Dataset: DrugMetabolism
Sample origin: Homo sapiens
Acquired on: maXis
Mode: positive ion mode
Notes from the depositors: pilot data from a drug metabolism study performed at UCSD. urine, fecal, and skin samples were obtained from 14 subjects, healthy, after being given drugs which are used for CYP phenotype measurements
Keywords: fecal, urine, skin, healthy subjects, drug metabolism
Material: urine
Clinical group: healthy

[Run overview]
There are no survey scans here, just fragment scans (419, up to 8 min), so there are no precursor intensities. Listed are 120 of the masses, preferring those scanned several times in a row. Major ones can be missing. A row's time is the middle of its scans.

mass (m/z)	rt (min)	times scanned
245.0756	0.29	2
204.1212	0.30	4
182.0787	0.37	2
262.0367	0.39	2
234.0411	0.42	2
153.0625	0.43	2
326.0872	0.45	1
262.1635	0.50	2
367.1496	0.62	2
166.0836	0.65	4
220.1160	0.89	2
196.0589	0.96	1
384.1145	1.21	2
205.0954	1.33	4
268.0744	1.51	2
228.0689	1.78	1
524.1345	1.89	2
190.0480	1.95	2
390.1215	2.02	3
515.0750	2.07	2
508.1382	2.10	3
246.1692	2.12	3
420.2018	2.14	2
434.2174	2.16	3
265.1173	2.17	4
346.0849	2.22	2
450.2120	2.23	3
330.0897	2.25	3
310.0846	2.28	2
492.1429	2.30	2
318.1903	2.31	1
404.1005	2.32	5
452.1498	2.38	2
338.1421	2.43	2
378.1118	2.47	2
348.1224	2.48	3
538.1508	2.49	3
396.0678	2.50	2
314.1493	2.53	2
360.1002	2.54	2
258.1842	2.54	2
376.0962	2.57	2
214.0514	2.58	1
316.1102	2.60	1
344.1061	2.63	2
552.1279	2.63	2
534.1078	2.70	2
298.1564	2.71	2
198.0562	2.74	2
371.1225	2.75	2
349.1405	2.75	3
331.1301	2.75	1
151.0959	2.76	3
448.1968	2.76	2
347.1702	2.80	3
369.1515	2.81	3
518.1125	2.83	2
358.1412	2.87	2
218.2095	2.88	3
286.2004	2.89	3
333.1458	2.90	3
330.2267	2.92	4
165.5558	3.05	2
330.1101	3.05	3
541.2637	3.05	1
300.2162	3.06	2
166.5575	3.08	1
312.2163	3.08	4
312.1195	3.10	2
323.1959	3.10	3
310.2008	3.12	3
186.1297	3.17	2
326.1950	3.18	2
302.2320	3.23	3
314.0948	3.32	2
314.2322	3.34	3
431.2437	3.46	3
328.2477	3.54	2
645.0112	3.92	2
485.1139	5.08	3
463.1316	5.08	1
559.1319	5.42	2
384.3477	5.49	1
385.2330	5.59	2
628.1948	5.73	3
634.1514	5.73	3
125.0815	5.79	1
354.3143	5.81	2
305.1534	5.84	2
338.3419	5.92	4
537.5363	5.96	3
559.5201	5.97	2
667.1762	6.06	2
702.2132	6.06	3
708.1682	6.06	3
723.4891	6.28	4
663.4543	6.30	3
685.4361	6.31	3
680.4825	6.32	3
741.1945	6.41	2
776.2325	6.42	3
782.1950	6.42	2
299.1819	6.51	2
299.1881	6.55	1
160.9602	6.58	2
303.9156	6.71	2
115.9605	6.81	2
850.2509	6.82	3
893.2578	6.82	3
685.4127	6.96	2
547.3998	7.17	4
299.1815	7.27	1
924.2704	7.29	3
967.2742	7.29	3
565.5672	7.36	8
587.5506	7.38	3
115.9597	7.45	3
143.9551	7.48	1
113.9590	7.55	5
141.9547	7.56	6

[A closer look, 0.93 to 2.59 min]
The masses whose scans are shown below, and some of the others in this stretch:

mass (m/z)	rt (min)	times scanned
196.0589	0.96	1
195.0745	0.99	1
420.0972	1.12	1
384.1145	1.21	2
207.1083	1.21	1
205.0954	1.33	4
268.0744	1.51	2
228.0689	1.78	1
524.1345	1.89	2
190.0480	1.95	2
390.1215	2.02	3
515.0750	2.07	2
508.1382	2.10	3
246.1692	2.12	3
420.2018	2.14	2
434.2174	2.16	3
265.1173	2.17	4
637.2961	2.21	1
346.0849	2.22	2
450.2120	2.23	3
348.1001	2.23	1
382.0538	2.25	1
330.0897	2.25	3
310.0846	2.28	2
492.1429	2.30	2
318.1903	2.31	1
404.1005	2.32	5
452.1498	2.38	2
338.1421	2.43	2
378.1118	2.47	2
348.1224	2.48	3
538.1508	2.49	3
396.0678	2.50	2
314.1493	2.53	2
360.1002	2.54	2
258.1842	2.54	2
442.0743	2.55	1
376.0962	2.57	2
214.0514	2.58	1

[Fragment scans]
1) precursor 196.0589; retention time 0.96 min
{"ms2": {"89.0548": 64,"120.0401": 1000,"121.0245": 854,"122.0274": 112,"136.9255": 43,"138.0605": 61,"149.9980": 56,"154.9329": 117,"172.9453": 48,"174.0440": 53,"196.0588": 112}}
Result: The ion is C9H10NO4+. A better scan would help confirm this. Much of the strong signal is not assigned to this ion.

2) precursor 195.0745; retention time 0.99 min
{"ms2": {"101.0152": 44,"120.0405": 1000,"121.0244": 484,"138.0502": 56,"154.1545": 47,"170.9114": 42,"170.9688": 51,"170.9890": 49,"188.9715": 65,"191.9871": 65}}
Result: The ion is C9H11N2O3+. A better scan would help confirm this. Much of the strong signal is not assigned to this ion.

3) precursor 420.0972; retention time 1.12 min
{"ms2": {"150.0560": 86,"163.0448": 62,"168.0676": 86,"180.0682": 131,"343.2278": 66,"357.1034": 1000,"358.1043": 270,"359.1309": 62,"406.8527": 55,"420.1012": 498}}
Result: Not annotated.

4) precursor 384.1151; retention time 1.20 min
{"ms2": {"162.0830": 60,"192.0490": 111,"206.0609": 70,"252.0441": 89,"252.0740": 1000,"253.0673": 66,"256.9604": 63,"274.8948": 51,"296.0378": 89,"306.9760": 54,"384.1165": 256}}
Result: [M+H]+ of C14H17N5O8, probably S-N6-succinyladenosine, O=C(O)CC(Nc1ncnc2c1ncn2C1OC(CO)C(O)C1O)C(=O)O. Estimated probability 0.75.
Ranked candidates for C14H17N5O8 [M+H]+: S-N6-succinyladenosine, O=C(O)CC(Nc1ncnc2c1ncn2C1OC(CO)C(O)C1O)C(=O)O: 0.75; something else: 0.25
Assigned peaks: 252.0441 = C6H10N3O8+ (loss of C8H8N2); 252.0740 = C9H10N5O4+ (*n1cnc2c(NC(CC(=O)O)C(=O)O)ncnc21); 384.1165 = precursor

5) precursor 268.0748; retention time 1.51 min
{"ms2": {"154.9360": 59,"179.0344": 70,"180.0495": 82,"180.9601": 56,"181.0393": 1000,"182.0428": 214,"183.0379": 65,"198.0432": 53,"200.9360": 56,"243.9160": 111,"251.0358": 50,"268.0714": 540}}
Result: Ion formula probably C11H14N3O3S+. A better scan would help confirm this. Estimated probability 0.73.
Ranked candidates for C11H13N3O3S [M+H]+: COc1ccc2nc(SCC(N)C(=O)O)[nH]c2c1: 0.29; something else: 0.71

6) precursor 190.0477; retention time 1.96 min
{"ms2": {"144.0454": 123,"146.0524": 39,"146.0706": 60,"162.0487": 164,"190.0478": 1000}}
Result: The ion is C10H8NO3+. A better scan would help confirm this.

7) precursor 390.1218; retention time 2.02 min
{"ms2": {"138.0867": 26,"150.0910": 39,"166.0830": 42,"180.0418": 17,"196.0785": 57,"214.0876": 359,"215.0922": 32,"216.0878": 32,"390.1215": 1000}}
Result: Ion C16H24NO8S+, likely [M]+ of C16H24NO8S; structure open. A better scan would help confirm this. Estimated probability 0.73.
Ranked candidates for C16H24NO8S [M]+: COc1cc(C=CC(=O)OCC[N+](C)(C)C)cc(OC)c1OS(=O)(=O)O (in silico): 0.12; something else: 0.88
Assigned peaks: 150.0910 = C9H12NO+; 196.0785 = C10H14NOS+ (loss of C6H10O7); 214.0876 = C10H16NO2S+ (loss of C6H8O6); 216.0878 = C9H14NO5+ (loss of C7H10O3S); 390.1215 = precursor

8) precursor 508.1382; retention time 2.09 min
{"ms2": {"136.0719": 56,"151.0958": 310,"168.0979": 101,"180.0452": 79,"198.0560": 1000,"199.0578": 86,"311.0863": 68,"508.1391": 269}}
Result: Ion formula probably C22H26N3O9S+. Estimated probability 0.54.
Ranked candidates for C22H25N3O9S [M+H]+: COc1c(C)cnc(CS(=O)c2nc3ccc(OC4OC(C(=O)O)C(O)C(O)C4O)cc3[nH]2)c1C (in silico): 0.14; something else: 0.86
Assigned peaks: 136.0719 = C3H10N3O3+; 151.0958 = C6H15O4+; 168.0979 = C4H14N3O4+; 508.1391 = precursor

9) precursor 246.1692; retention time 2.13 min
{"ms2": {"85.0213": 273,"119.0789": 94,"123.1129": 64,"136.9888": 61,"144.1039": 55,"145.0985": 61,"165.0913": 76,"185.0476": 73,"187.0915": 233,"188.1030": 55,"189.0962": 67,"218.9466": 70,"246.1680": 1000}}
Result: The ion is C12H24NO4+. A better scan would help confirm this.

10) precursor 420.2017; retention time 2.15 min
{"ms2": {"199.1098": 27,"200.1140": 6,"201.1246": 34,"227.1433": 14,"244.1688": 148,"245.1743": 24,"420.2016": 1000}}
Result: Tentatively O=C(O)C1OC(Oc2ccc3c(c2)C24CCCCC2C(C3)NCC4)C(O)C(O)C1O or a related isomer (C22H29NO7, [M+H]+). Estimated probability 0.68.
Assigned peaks: 199.1098 = C14H15O+; 201.1246 = C14H17O+; 227.1433 = C16H19O+ (loss of C6H11NO6); 244.1688 = C16H22NO+ (loss of C6H8O6); 420.2016 = precursor

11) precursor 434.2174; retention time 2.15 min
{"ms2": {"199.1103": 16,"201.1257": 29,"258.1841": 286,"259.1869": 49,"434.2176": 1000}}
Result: Tentatively dextrorphan O-glucuronide, CN1CCC23CCCCC2C1Cc1ccc(OC2OC(C(=O)O)C(O)C(O)C2O)cc13 or a related isomer (C23H31NO7, [M+H]+). Estimated probability 0.68.
Assigned peaks: 199.1103 = C14H15O+; 201.1257 = C14H17O+; 258.1841 = C17H24NO+ (loss of C6H8O6); 434.2176 = precursor

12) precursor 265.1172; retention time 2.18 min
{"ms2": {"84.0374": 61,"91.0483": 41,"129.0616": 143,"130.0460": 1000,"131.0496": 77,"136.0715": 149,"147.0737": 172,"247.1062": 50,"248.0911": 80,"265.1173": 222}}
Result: Best structure, with high confidence: Phenylacetylglutamine, NC(=O)CCC(NC(=O)Cc1ccccc1)C(=O)O (C13H16N2O4, [M+H]+). Much of the strong signal is not assigned to this ion.

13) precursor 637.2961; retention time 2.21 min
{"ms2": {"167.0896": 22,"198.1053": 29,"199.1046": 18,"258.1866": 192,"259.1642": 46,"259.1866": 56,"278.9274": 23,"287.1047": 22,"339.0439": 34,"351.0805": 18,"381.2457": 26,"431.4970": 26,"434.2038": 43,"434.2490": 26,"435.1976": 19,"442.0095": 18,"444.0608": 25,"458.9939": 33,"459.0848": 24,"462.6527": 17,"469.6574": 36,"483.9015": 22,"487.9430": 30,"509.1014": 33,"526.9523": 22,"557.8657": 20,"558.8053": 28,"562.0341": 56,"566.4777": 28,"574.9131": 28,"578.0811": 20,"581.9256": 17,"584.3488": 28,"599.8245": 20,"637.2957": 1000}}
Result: The ion is C31H45N2O12+. A better scan would help confirm this.

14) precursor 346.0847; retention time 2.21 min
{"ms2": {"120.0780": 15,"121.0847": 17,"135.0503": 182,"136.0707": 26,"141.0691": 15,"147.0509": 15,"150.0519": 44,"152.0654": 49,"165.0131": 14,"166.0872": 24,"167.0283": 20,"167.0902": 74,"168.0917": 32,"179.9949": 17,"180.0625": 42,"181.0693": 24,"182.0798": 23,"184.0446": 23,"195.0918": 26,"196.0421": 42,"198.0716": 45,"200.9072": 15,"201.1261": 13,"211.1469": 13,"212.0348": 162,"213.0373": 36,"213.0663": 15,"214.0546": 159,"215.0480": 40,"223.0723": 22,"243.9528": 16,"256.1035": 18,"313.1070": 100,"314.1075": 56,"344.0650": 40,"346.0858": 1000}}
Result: Ion C16H16N3O4S+, likely [M+H]+ of C16H15N3O4S; structure open. Estimated probability 0.92. Class: Benzimidazoles. A better scan would help confirm this.
Ranked candidates for C16H15N3O4S [M+H]+: COc1c(C(=O)O)cnc(CSc2nc3ccc(O)cc3[nH]2)c1C (in silico): 0.17; something else: 0.83
Assigned peaks: 141.0691 = C11H9+; 150.0519 = C3H8N3O4+ (loss of C13H8S); 167.0283 = C7H7N2OS+ (loss of C9H9NO3); 181.0693 = C10H13OS+ (loss of C6H3N3O3); 182.0798 = C9H12NO3+ (loss of C7H4N2OS); 195.0918 = C13H11N2+ (loss of C3H5NO4S); 196.0421 = C9H10NO2S+ (loss of C7H6N2O2); 215.0480 = C8H11N2O3S+ (loss of C8H5NO); 346.0858 = precursor

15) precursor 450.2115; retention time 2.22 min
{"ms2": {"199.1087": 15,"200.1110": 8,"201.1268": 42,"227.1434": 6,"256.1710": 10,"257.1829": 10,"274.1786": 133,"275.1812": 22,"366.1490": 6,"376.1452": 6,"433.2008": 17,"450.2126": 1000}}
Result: Ion C23H32NO8+, likely [M+H]+ of C23H31NO8; structure open. Estimated probability 0.82.
Ranked candidates for C23H31NO8 [M+H]+: C[N+]1([O-])CCC23CCCCC2C1Cc1ccc(OC2OC(C(=O)O)C(O)C(O)C2O)cc13 (in silico): 0.11; CN1CCC23CCCCC2C1C(O)c1ccc(OC2OC(C(=O)O)C(O)C(O)C2O)cc13: 0.11; something else: 0.78
Assigned peaks: 201.1268 = C14H17O+; 227.1434 = C16H19O+; 256.1710 = C17H22NO+ (loss of C6H10O7); 274.1786 = C17H24NO2+ (loss of C6H8O6); 450.2126 = precursor

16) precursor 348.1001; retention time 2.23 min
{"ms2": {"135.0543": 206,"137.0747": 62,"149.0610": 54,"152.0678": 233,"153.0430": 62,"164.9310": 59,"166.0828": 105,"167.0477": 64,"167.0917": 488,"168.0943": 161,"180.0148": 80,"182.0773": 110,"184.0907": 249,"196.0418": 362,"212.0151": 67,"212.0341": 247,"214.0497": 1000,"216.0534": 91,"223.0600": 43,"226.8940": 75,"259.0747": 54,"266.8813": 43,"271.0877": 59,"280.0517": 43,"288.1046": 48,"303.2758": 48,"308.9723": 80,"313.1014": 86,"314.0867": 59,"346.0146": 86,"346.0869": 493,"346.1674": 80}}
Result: Ion C16H18N3O4S+, likely [M+H]+ of C16H17N3O4S; structure open. Estimated probability 0.96. Class: Benzimidazoles.
Ranked candidates for C16H17N3O4S [M+H]+: COc1c(CO)cnc(CS(=O)c2nc3ccc(O)cc3[nH]2)c1C (in silico): 0.12; something else: 0.88
Assigned peaks: 135.0543 = C7H7N2O+; 166.0828 = C4H12N3O4+ (loss of C12H6S); 196.0418 = C9H10NO2S+ (loss of C7H8N2O2); 214.0497 = C12H8NO3+ (loss of C4H10N2OS); 259.0747 = C10H15N2O4S+ (loss of C6H3N); 271.0877 = C15H15N2OS+ (loss of CH3NO3); 280.0517 = C15H10N3OS+

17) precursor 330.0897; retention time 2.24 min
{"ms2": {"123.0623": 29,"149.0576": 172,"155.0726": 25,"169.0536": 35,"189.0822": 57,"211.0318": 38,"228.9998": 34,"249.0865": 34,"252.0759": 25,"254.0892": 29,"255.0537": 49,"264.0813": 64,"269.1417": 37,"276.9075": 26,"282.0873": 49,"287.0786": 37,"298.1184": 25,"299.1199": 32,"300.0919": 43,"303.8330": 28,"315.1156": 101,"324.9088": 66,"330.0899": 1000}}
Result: The ion is C16H16N3O3S+. This ion alone may not settle the call. Estimated probability 0.92.
Assigned peaks: 211.0318 = C12H7N2S+ (loss of C4H9NO3); 252.0759 = C14H10N3O2+ (loss of C2H6OS); 254.0892 = C14H12N3O2+ (loss of C2H4OS); 264.0813 = C12H14N3O2S+ (loss of C4H2O); 282.0873 = C15H12N3O3+ (loss of CH4S); 298.1184 = C16H16N3O3+ (loss of S); 330.0899 = precursor

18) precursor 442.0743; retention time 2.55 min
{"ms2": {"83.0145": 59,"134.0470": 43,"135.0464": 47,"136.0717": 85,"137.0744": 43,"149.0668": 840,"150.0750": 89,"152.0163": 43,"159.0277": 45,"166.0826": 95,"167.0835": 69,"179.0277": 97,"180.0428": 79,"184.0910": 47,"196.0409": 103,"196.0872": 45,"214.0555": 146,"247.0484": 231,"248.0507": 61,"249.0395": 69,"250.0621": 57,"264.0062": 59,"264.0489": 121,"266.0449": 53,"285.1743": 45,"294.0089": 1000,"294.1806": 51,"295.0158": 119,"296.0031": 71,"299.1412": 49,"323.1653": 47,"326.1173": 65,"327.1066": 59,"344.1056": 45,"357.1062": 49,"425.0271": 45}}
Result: Ion C17H20N3O7S2+, likely [M+H]+ of C17H19N3O7S2; structure open. Estimated probability 0.91.
Ranked candidates for C17H19N3O7S2 [M+H]+: COc1ccc2nc(S(=O)Cc3ncc(COS(=O)(=O)O)c(OC)c3C)[nH]c2c1 (in silico): 0.20; something else: 0.80
Assigned peaks: 135.0464 = C5H11O2S+; 136.0717 = C3H10N3O3+; 150.0750 = C5H12NO4+; 152.0163 = C7H6NOS+; 166.0826 = C4H12N3O4+; 196.0409 = C9H10NO2S+; 196.0872 = C12H10N3+; 264.0062 = C10H6N3O4S+ (loss of C7H14O3S); 294.0089 = C9H12NO6S2+ (loss of C8H8N2O); 326.1173 = C14H20N3O4S+ (loss of C3O3S); 344.1056 = C17H18N3O3S+ (loss of H2O4S)

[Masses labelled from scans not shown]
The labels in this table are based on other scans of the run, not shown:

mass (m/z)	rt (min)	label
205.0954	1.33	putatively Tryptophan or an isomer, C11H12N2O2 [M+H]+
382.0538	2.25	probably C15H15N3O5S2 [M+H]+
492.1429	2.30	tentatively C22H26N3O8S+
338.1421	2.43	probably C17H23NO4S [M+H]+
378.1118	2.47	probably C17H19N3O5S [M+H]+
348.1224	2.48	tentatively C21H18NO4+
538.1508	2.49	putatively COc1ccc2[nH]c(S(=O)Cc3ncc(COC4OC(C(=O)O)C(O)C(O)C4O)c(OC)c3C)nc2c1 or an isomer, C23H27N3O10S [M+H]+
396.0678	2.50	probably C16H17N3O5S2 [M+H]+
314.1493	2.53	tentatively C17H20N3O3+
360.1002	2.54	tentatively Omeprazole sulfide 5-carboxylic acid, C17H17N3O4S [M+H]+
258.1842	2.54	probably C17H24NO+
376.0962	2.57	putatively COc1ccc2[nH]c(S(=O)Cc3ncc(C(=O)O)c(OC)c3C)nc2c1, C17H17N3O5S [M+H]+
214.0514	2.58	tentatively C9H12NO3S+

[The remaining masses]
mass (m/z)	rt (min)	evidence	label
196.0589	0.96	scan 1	probably C9H10NO4+ (the spectrum may be mixed)
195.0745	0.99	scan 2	probably C9H11N2O3+ (the spectrum may be mixed)
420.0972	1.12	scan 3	unknown
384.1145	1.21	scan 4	likely S-N6-succinyladenosine, C14H17N5O8 [M+H]+
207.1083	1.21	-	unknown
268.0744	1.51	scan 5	tentatively C11H14N3O3S+
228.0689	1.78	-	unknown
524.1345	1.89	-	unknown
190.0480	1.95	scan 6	probably C10H8NO3+
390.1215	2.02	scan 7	probably C16H24NO8S [M]+
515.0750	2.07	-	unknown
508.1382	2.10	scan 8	tentatively C22H26N3O9S+
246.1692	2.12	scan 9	probably C12H24NO4+
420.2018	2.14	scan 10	tentatively O=C(O)C1OC(Oc2ccc3c(c2)C24CCCCC2C(C3)NCC4)C(O)C(O)C1O or an isomer, C22H29NO7 [M+H]+
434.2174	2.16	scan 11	tentatively dextrorphan O-glucuronide or an isomer, C23H31NO7 [M+H]+
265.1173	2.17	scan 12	likely Phenylacetylglutamine, C13H16N2O4 [M+H]+ (the spectrum may be mixed)
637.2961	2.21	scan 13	probably C31H45N2O12+
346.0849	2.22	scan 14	probably C16H15N3O4S [M+H]+
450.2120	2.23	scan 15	probably C23H31NO8 [M+H]+
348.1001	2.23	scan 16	probably C16H17N3O4S [M+H]+
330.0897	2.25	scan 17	probably C16H16N3O3S+
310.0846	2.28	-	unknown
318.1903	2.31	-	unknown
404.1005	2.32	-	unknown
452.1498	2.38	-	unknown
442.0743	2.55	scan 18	probably C17H19N3O7S2 [M+H]+